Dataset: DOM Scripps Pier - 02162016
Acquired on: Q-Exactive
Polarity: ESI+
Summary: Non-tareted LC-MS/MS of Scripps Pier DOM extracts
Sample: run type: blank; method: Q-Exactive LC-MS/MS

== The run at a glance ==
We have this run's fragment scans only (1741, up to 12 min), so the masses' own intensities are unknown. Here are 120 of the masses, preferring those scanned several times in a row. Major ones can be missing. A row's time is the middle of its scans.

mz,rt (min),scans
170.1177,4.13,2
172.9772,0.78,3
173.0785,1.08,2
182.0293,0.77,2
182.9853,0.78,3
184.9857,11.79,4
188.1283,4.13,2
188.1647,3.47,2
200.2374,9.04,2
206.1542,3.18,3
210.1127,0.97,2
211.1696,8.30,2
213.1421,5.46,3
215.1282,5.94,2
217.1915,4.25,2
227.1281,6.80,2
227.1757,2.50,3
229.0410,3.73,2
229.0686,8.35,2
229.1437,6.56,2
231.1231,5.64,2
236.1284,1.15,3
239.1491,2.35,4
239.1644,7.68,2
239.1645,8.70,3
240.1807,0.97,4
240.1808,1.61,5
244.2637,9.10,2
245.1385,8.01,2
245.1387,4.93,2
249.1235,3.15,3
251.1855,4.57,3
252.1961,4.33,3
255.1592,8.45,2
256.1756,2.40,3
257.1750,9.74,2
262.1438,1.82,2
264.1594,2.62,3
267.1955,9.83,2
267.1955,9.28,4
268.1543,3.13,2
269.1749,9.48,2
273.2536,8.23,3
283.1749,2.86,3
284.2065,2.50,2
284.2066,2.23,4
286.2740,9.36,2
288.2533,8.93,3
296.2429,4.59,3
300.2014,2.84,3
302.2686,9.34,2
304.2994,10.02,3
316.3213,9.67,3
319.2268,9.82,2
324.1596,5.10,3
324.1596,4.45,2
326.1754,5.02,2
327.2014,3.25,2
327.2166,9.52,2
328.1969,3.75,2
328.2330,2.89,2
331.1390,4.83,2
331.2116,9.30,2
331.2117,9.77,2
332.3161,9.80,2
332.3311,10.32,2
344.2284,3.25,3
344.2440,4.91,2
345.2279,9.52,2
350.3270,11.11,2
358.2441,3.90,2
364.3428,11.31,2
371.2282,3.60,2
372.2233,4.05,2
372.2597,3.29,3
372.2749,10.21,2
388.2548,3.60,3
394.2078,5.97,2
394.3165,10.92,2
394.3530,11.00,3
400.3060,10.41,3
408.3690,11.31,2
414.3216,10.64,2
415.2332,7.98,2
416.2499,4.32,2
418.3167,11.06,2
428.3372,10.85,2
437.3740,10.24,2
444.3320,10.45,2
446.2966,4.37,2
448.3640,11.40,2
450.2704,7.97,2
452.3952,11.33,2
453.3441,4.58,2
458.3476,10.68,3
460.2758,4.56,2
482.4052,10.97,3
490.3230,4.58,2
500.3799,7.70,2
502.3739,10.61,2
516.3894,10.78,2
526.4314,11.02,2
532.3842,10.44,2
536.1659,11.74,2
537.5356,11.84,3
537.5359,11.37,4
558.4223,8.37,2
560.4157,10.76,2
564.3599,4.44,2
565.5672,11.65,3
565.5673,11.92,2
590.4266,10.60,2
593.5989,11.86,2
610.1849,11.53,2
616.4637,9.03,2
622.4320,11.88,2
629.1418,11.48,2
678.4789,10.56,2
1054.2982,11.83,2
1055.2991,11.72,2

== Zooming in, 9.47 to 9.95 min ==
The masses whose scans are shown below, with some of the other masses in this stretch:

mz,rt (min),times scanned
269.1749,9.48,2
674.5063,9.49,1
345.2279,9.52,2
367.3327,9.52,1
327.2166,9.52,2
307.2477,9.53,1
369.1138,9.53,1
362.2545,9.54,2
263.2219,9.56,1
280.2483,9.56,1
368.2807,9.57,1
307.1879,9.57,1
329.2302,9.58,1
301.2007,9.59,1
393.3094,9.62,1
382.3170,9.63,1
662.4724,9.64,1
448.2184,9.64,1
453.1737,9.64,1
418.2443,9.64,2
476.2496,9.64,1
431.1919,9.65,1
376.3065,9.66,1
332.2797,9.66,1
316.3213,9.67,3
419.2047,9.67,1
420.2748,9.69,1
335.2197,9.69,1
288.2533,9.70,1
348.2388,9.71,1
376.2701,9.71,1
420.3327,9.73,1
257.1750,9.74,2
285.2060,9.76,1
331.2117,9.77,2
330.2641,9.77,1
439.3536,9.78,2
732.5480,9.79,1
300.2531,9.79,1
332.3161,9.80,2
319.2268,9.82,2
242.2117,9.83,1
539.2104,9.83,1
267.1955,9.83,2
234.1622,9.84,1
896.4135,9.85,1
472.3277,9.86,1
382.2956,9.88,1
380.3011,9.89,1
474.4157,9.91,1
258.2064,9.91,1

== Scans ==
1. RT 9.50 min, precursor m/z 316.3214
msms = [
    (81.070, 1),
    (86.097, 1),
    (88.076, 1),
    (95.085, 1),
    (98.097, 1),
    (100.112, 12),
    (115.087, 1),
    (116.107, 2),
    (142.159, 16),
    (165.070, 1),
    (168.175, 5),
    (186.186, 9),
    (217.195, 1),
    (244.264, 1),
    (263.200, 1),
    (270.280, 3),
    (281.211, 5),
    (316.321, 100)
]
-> C19H42NO2+; most likely C19H41NO2 as [M+H]+. No structure assigned. Estimated probability 0.95.
Chance of each structure for C19H41NO2 [M+H]+: 1-(dibutylamino)-3-octoxypropan-2-ol, CCCCCCCCOCC(O)CN(CCCC)CCCC, p=0.41 | other, p=0.59
Fragment ions: 81.070 C6H9+ | 86.097 C5H12N+ | 95.085 C7H11+ | 100.112 C6H14N+ | 116.107 C6H14NO+ | 142.159 C9H20N+ | 168.175 C11H22N+ | 186.186 C11H24NO+ | 244.264 C15H34NO+ loss of C4H8O | 270.280 C17H36NO+ loss of C2H6O | 316.321 C19H42NO2+ (precursor)

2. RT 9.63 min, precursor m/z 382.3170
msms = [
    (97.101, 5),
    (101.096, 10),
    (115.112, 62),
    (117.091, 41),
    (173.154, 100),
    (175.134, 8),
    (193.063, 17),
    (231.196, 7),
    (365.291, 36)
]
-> C19H44NO6+; most likely C19H40O6 as [M+NH4]+. No structure assigned. Estimated probability 0.98. Class: Organooxygen compounds.
Chance of each structure for C19H40O6 [M+NH4]+: 5,8,11,14-tetramethyl-4,7,10,13,16-pentaoxaicosan-2-ol, CCCCOCC(C)OCC(C)OCC(C)OCC(C)OCC(C)O, p=0.47 | CCCCOC(C)COC(C)COC(C)COC(C)COC(C)CO, p=0.11 | CC(C)COC(C)COC(C)COC(C)COC(C)COC(C)CO, p=0.09 | other, p=0.33
Fragment ions: 97.101 C7H13+ | 101.096 C6H13O+ | 115.112 C7H15O+ | 117.091 C6H13O2+ | 173.154 C10H21O2+ | 175.134 C9H19O3+ | 365.291 C19H41O6+ loss of NH3

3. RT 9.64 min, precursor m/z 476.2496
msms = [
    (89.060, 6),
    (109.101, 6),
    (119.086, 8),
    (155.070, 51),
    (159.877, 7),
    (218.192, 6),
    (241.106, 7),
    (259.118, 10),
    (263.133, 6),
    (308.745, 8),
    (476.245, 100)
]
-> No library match. No formula scored well. Small ions: 155.070 C8H11O3+, 119.086 C9H11+, 109.101 C8H13+, 89.060 C4H9O2+.

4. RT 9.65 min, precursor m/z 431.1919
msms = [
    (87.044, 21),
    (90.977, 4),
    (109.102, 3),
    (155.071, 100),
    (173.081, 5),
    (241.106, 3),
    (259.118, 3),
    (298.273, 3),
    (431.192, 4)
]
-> Tentatively CC1CC(=O)OC(C)CC(=O)OC(C)CC(=O)OC(C)CC(=O)OC(C)CC(=O)O1 (C20H30O10, [M+H]+). Estimated probability 0.50.
Chance of each structure for C20H30O10 [M+H]+: CC1CC(=O)OC(C)CC(=O)OC(C)CC(=O)OC(C)CC(=O)OC(C)CC(=O)O1, p=0.50 | other, p=0.50
Fragment ions: 87.044 C4H7O2+ | 155.071 C8H11O3+ | 173.081 C8H13O4+ | 431.192 C20H31O10+ (precursor)

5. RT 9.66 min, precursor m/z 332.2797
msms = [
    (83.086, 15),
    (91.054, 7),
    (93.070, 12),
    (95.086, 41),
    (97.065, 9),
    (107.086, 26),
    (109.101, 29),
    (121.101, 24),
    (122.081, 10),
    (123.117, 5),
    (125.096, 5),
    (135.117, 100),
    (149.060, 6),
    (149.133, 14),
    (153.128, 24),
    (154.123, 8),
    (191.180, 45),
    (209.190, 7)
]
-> C18H38NO4+; most likely C18H34O4 as [M+NH4]+. No structure assigned. Estimated probability 0.88.
Chance of each structure for C18H34O4 [M+NH4]+: CC(C)CC(C)(C#CC(C)(CC(C)C)OCCO)OCCO, p=0.29 | other, p=0.71
Fragment ions: 83.086 C6H11+ | 91.054 C7H7+ | 93.070 C7H9+ | 95.086 C7H11+ | 97.065 C6H9O+ | 107.086 C8H11+ | 109.101 C8H13+ | 121.101 C9H13+ | 123.117 C9H15+ | 125.096 C8H13O+ | 135.117 C10H15+ | 149.133 C11H17+ | 153.128 C10H17O+ | 154.123 C9H16NO+

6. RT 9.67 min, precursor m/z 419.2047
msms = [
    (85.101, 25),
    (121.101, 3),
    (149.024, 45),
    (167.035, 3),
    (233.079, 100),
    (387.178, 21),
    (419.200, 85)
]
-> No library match. No formula scored well. Neutral losses: CH4O to 387.178. Small ions: 85.101 C6H13+.

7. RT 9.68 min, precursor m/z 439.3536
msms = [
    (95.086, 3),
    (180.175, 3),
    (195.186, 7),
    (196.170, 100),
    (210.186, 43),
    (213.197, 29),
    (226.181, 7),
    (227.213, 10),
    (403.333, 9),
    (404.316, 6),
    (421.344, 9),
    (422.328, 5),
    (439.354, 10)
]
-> Ion formula C25H47N2O4+; adduct and structure open. Estimated probability 0.94.
Fragment ions: 195.186 C12H23N2+ | 196.170 C12H22NO+ | 210.186 C13H24NO+ | 213.197 C12H25N2O+ | 226.181 C13H24NO2+ | 227.213 C13H27N2O+ | 403.333 C25H43N2O2+ loss of 2 H2O | 404.316 C25H42NO3+ loss of H2O + NH3 | 421.344 C25H45N2O3+ loss of H2O | 422.328 C25H44NO4+ loss of NH3 | 439.354 C25H47N2O4+ (precursor)

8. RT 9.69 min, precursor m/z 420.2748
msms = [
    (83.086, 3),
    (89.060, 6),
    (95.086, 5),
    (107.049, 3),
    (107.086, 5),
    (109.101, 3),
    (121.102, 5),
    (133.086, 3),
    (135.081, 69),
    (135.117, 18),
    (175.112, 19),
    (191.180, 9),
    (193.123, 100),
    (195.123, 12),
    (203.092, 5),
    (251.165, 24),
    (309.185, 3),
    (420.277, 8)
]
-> Ion formula C24H38NO5+; adduct and structure open. Estimated probability 1.00.
Fragment ions: 95.086 C7H11+ | 107.086 C8H11+ | 121.102 C9H13+ | 135.081 C9H11O+ | 135.117 C10H15+ | 175.112 C12H15O+ | 191.180 C14H23+ | 193.123 C12H17O2+ | 195.123 C8H19O5+ | 203.092 C9H15O5+ | 251.165 C15H23O3+ | 420.277 C24H38NO5+ (precursor)

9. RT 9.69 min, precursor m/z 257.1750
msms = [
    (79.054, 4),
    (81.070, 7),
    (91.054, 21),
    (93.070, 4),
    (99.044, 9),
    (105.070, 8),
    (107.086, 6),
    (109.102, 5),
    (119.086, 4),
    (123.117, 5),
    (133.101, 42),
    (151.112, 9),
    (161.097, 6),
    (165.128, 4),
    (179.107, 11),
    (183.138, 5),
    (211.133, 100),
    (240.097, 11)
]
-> Ion formula C14H25O4+; adduct and structure open. Estimated probability 1.00.
Fragment ions: 81.070 C6H9+ | 91.054 C7H7+ | 93.070 C7H9+ | 99.044 C5H7O2+ | 105.070 C8H9+ | 107.086 C8H11+ | 109.102 C8H13+ | 123.117 C9H15+ | 133.101 C10H13+ | 151.112 C10H15O+ | 161.097 C11H13O+ | 165.128 C11H17O+ loss of C3H8O3 | 179.107 C11H15O2+ | 183.138 C11H19O2+ loss of C3H6O2 | 211.133 C12H19O3+ loss of C2H6O

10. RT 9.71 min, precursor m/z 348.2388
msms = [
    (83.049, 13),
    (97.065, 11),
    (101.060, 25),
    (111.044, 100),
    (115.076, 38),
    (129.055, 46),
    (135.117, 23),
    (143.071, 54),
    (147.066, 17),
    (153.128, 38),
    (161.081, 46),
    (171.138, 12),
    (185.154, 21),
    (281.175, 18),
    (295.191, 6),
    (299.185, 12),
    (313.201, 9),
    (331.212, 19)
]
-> C17H34NO6+; most likely C17H30O6 as [M+NH4]+. No structure assigned. Estimated probability 1.00. Class: Fatty Acyls.
Fragment ions: 83.049 C5H7O+ | 97.065 C6H9O+ | 101.060 C5H9O2+ | 111.044 C6H7O2+ | 115.076 C6H11O2+ | 129.055 C6H9O3+ | 135.117 C10H15+ | 143.071 C7H11O3+ | 147.066 C6H11O4+ | 153.128 C10H17O+ | 161.081 C7H13O4+ | 171.138 C10H19O2+ | 185.154 C11H21O2+ | 281.175 C16H25O4+ | 295.191 C17H27O4+ loss of 2 H2O + NH3 | 299.185 C16H27O5+ | 313.201 C17H29O5+ loss of H2O + NH3 | 331.212 C17H31O6+ loss of NH3

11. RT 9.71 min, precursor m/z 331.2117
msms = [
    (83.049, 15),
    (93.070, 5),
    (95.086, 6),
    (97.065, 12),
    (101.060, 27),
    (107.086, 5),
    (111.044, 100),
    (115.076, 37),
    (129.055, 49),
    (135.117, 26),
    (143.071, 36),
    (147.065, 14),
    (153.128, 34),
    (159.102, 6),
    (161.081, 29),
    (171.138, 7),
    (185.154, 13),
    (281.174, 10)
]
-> Elutes with scan 10, and the two masses fit one molecule, C17H30O6, as [M+NH4]+ there and [M+H]+ here. So this ion is probably C17H31O6+.
Fragment ions: 83.049 C5H7O+ | 93.070 C7H9+ | 95.086 C7H11+ | 97.065 C6H9O+ | 101.060 C5H9O2+ | 107.086 C8H11+ | 111.044 C6H7O2+ | 115.076 C6H11O2+ | 129.055 C6H9O3+ | 135.117 C10H15+ | 143.071 C7H11O3+ | 147.065 C6H11O4+ | 153.128 C10H17O+ | 159.102 C8H15O3+ | 161.081 C7H13O4+ | 171.138 C10H19O2+ | 185.154 C11H21O2+ | 281.174 C16H25O4+

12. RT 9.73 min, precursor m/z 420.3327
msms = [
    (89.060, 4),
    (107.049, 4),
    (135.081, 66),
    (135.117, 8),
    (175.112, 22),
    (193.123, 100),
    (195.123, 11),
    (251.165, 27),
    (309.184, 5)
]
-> Ion formula probably C22H46NO6+. Estimated probability 0.59.
Fragment ions: 107.049 C7H7O+ | 135.081 C9H11O+ | 135.117 C10H15+ | 175.112 C12H15O+ | 193.123 C12H17O2+ | 195.123 C8H19O5+

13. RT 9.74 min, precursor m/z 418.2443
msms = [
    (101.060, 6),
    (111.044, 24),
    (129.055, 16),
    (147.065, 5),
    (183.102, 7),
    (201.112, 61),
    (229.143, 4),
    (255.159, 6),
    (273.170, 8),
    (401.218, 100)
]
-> Ion formula C20H36NO8+; adduct and structure open. Estimated probability 1.00.
Fragment ions: 101.060 C5H9O2+ | 111.044 C6H7O2+ | 129.055 C6H9O3+ | 147.065 C6H11O4+ | 183.102 C10H15O3+ | 201.112 C10H17O4+ | 229.143 C12H21O4+ | 255.159 C14H23O4+ | 273.170 C14H25O5+ | 401.218 C20H33O8+ loss of NH3

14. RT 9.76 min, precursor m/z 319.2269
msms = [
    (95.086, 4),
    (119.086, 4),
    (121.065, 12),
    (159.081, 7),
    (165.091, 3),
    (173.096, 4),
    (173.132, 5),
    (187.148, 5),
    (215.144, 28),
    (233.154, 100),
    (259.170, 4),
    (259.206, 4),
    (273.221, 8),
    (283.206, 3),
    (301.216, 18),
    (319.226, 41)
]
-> Ion formula C20H31O3+; adduct and structure open. Estimated probability 1.00.
Fragment ions: 121.065 C8H9O+ | 159.081 C11H11O+ | 173.132 C13H17+ | 187.148 C14H19+ | 215.144 C15H19O+ | 233.154 C15H21O2+ loss of C5H10O | 273.221 C19H29O+ loss of CH2O2 | 301.216 C20H29O2+ loss of H2O | 319.226 C20H31O3+ (precursor)

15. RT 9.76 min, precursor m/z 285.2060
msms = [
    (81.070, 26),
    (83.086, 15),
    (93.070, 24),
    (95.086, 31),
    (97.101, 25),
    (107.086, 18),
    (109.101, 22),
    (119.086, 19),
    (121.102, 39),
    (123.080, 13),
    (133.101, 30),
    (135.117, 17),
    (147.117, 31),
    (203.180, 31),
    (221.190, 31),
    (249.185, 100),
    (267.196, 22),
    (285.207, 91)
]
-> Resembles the [M+H-H2O]+ spectrum of FA 18:2;O3 (m/z 311.2217); the precursor differs by -C2H2. (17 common, 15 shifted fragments) Ion formula C16H29O4+. Treat the relationship as a lead only.
Fragment ions: 81.070 C6H9+ | 83.086 C6H11+ | 93.070 C7H9+ | 95.086 C7H11+ | 97.101 C7H13+ | 107.086 C8H11+ | 109.101 C8H13+ | 119.086 C9H11+ | 121.102 C9H13+ | 123.080 C8H11O+ | 133.101 C10H13+ | 135.117 C10H15+ | 147.117 C11H15+ | 203.180 C15H23+ | 249.185 C16H25O2+ loss of 2 H2O | 267.196 C16H27O3+ loss of H2O | 285.207 C16H29O4+ (precursor)

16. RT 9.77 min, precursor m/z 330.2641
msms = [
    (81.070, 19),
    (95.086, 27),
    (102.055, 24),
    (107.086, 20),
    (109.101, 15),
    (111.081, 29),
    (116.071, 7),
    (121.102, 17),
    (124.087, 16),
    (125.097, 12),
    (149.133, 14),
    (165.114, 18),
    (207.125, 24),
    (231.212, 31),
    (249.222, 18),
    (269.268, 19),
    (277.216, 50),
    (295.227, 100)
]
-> Ion formula C18H36NO4+; adduct and structure open. Estimated probability 1.00.
Fragment ions: 81.070 C6H9+ | 95.086 C7H11+ | 107.086 C8H11+ | 109.101 C8H13+ | 111.081 C7H11O+ | 121.102 C9H13+ | 125.097 C8H13O+ | 149.133 C11H17+ | 231.212 C17H27+ | 249.222 C17H29O+ | 277.216 C18H29O2+ loss of 2 H2O + NH3 | 295.227 C18H31O3+ loss of H2O + NH3

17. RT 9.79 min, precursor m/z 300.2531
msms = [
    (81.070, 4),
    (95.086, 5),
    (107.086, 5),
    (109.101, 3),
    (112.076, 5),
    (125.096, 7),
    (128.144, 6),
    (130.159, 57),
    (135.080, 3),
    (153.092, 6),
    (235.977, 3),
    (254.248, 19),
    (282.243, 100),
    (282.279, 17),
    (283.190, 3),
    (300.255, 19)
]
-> C17H34NO3+; most likely C17H33NO3 as [M+H]+. No structure assigned. Estimated probability 0.96.
Chance of each structure for C17H33NO3 [M+H]+: 9-(octylamino)-9-oxononanoic acid, CCCCCCCCNC(=O)CCCCCCCC(=O)O, p=0.30 | CCCCN(CCCC)C(=O)CCCCCCCC(=O)O (in silico), p=0.09 | other, p=0.61
Fragment ions: 95.086 C7H11+ | 107.086 C8H11+ | 112.076 C6H10NO+ | 125.096 C8H13O+ | 128.144 C8H18N+ | 130.159 C8H20N+ | 153.092 C9H13O2+ | 254.248 C16H32NO+ loss of CH2O2 | 282.243 C17H32NO2+ loss of H2O | 300.255 C17H34NO3+ (precursor)

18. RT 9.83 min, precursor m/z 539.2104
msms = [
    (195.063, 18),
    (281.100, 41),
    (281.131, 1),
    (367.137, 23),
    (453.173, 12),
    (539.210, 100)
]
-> Ion formula C24H36NaO12+; adduct and structure open. Estimated probability 1.00.
Fragment ions: 195.063 C8H12NaO4+ | 281.100 C12H18NaO6+ | 367.137 C16H24NaO8+ | 453.173 C20H30NaO10+ loss of C4H6O2 | 539.210 C24H36NaO12+ (precursor)

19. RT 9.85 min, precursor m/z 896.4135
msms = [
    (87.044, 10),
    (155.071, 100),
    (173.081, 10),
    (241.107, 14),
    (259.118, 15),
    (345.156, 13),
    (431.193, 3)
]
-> [M+NH4]+ of C40H62O21, probably CC(O)CC(=O)OC(C)CC(=O)OC(C)CC(=O)OC(C)CC(=O)OC(C)CC(=O)OC(C)CC(=O)OC(C)CC(=O)OC(C)CC(=O)OC(C)CC(=O)OC(C)CC(=O)O. Estimated probability 0.71.
Chance of each structure for C40H62O21 [M+NH4]+: CC(O)CC(=O)OC(C)CC(=O)OC(C)CC(=O)OC(C)CC(=O)OC(C)CC(=O)OC(C)CC(=O)OC(C)CC(=O)OC(C)CC(=O)OC(C)CC(=O)OC(C)CC(=O)O, p=0.71 | other, p=0.29
Fragment ions: 87.044 C4H7O2+ | 155.071 C8H11O3+ | 173.081 C8H13O4+ | 241.107 C12H17O5+ | 259.118 C12H19O6+ | 345.156 C16H25O8+

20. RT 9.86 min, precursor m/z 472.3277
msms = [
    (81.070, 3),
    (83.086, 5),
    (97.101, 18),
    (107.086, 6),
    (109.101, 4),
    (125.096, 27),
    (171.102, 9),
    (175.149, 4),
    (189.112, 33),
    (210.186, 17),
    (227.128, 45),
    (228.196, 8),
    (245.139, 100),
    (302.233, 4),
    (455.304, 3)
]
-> Ion formula probably C25H46NO7+. Estimated probability 0.53.
Fragment ions: 83.086 C6H11+ | 97.101 C7H13+ | 107.086 C8H11+ | 125.096 C8H13O+ | 171.102 C9H15O3+ | 189.112 C9H17O4+ | 210.186 C13H24NO+ | 227.128 C12H19O4+ | 228.196 C13H26NO2+ | 245.139 C12H21O5+

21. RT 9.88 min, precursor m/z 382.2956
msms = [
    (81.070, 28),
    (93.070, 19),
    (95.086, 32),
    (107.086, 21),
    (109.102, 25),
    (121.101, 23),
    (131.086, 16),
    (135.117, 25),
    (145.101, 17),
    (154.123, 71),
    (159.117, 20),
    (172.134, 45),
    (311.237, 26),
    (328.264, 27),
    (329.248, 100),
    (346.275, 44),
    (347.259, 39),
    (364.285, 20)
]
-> Ion formula C22H40NO4+; adduct and structure open. Estimated probability 1.00.
Fragment ions: 81.070 C6H9+ | 93.070 C7H9+ | 95.086 C7H11+ | 107.086 C8H11+ | 109.102 C8H13+ | 121.101 C9H13+ | 131.086 C10H11+ | 135.117 C10H15+ | 145.101 C11H13+ | 154.123 C9H16NO+ | 159.117 C12H15+ | 172.134 C9H18NO2+ | 311.237 C22H31O+ | 328.264 C22H34NO+ loss of 3 H2O | 329.248 C22H33O2+ loss of 2 H2O + NH3 | 346.275 C22H36NO2+ loss of 2 H2O | 347.259 C22H35O3+ loss of H2O + NH3 | 364.285 C22H38NO3+ loss of H2O

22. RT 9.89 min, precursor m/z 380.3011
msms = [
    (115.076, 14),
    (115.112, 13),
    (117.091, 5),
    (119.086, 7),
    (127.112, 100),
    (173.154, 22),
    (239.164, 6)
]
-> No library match. Formula candidates: C19H42NO6+, score 0.62. Top candidate: [M+NH4]+ of C19H38O6. Under C19H42NO6+: assigned ions: 173.154 C10H21O2+, 127.112 C8H15O+, 119.086 C9H11+, 117.091 C6H13O2+, 115.112 C7H15O+, 115.076 C6H11O2+.

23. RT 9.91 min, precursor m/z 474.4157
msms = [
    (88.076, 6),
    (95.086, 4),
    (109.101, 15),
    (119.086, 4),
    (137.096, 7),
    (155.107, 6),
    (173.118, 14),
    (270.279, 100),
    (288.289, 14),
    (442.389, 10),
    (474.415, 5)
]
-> Ion formula probably C27H56NO5+. Estimated probability 0.80.
Fragment ions: 88.076 C4H10NO+ | 109.101 C8H13+ | 119.086 C9H11+ | 137.096 C9H13O+ | 155.107 C9H15O2+ | 173.118 C9H17O3+ | 270.279 C17H36NO+ | 288.289 C17H38NO2+ | 442.389 C26H52NO4+ loss of CH4O | 474.415 C27H56NO5+ (precursor)

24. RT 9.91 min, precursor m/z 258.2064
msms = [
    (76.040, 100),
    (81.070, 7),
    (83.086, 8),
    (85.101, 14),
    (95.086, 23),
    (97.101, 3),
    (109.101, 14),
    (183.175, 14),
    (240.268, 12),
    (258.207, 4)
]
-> Tentative: N-Lauroylglycine (C14H27NO3, [M+H]+), CCCCCCCCCCCC(=O)NCC(=O)O, or a close isomer. Branching and double-bond position are not determined by this spectrum.
Fragment ions: 76.040 C2H6NO2+ | 81.070 C6H9+ | 83.086 C6H11+ | 85.101 C6H13+ | 95.086 C7H11+ | 97.101 C7H13+ | 109.101 C8H13+ | 183.175 C12H23O+ loss of C2H5NO2 | 258.207 C14H28NO3+ (precursor)

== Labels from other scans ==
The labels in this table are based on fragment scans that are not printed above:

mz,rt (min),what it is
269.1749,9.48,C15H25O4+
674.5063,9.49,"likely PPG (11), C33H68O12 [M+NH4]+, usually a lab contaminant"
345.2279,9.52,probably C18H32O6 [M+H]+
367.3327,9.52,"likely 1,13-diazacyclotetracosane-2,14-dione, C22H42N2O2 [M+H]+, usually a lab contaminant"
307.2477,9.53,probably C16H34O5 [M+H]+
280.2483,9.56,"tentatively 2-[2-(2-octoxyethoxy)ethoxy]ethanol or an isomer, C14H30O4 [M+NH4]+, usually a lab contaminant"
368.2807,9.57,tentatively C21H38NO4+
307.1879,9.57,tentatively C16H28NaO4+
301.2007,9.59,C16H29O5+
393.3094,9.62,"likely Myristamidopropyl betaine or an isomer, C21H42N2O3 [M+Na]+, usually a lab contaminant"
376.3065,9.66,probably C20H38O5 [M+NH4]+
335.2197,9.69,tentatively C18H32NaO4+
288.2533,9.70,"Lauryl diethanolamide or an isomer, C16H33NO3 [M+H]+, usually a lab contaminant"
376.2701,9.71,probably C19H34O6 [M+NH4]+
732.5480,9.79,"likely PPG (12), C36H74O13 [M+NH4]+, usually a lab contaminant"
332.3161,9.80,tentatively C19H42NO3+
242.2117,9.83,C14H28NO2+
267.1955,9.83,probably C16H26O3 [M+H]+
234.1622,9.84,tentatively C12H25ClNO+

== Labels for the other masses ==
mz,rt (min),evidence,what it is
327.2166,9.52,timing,probably [M+H-H2O]+ of the molecule that gives 345.2279 (C18H32O6)
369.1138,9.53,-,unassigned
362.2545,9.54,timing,probably [M+NH4]+ of the molecule that gives 345.2279 (C18H32O6)
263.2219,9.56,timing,"probably [M+H]+ of the molecule that gives 280.2483 (tentatively 2-[2-(2-octoxyethoxy)ethoxy]ethanol or an isomer), usually a lab contaminant"
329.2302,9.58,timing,probably [M+Na]+ of the molecule that gives 307.2477 (C16H34O5)
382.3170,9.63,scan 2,probably C19H40O6 [M+NH4]+
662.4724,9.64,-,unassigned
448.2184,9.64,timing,"probably [M+NH4]+ of the molecule that gives 431.1919 (C20H30O10), usually a lab contaminant"
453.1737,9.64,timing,"probably [M+Na]+ of the molecule that gives 431.1919 (C20H30O10), usually a lab contaminant"
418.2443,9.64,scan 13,C20H36NO8+
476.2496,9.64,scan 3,unassigned
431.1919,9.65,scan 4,"tentatively CC1CC(=O)OC(C)CC(=O)OC(C)CC(=O)OC(C)CC(=O)OC(C)CC(=O)O1, C20H30O10 [M+H]+, usually a lab contaminant"
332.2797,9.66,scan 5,probably C18H34O4 [M+NH4]+
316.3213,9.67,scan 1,probably C19H41NO2 [M+H]+
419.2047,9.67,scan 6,unassigned
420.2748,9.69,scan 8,C24H38NO5+
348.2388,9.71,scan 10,probably C17H30O6 [M+NH4]+
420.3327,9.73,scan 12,tentatively C22H46NO6+
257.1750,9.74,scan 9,C14H25O4+
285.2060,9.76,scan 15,C16H29O4+
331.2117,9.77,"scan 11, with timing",probably [M+H]+ of the molecule that gives 348.2388 (C17H30O6)
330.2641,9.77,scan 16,C18H36NO4+
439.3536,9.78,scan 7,C25H47N2O4+
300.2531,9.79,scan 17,probably C17H33NO3 [M+H]+
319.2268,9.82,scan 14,C20H31O3+
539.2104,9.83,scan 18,C24H36NaO12+
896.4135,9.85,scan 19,"likely CC(O)CC(=O)OC(C)CC(=O)OC(C)CC(=O)OC(C)CC(=O)OC(C)CC(=O)OC(C)CC(=O)OC(C)CC(=O)OC(C)CC(=O)OC(C)CC(=O)OC(C)CC(=O)O, C40H62O21 [M+NH4]+"
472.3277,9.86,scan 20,tentatively C25H46NO7+
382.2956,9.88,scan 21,C22H40NO4+
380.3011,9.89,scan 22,unassigned
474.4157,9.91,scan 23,tentatively C27H56NO5+
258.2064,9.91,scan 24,"tentatively N-Lauroylglycine or an isomer, C14H27NO3 [M+H]+"

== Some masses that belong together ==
- At 9.52 min, 3 masses probably come from one molecule, C18H32O6: 345.2279 [M+H]+, 362.2545 [M+NH4]+ and 327.2166 [M+H-H2O]+.
- At 9.53 min, 2 masses probably come from one molecule, C16H34O5: 307.2477 [M+H]+ and 329.2302 [M+Na]+.
- At 9.56 min, 2 masses probably come from one molecule, tentatively 2-[2-(2-octoxyethoxy)ethoxy]ethanol or an isomer (C14H30O4), usually a lab contaminant: 280.2483 [M+NH4]+ and 263.2219 [M+H]+.
- At 9.65 min, 3 masses probably come from one molecule, tentatively CC1CC(=O)OC(C)CC(=O)OC(C)CC(=O)OC(C)CC(=O)OC(C)CC(=O)O1 (C20H30O10), usually a lab contaminant: 431.1919 [M+H]+, 453.1737 [M+Na]+ and 448.2184 [M+NH4]+.
- At 9.71 min, 2 masses probably come from one molecule, C17H30O6: 348.2388 [M+NH4]+ and 331.2117 [M+H]+.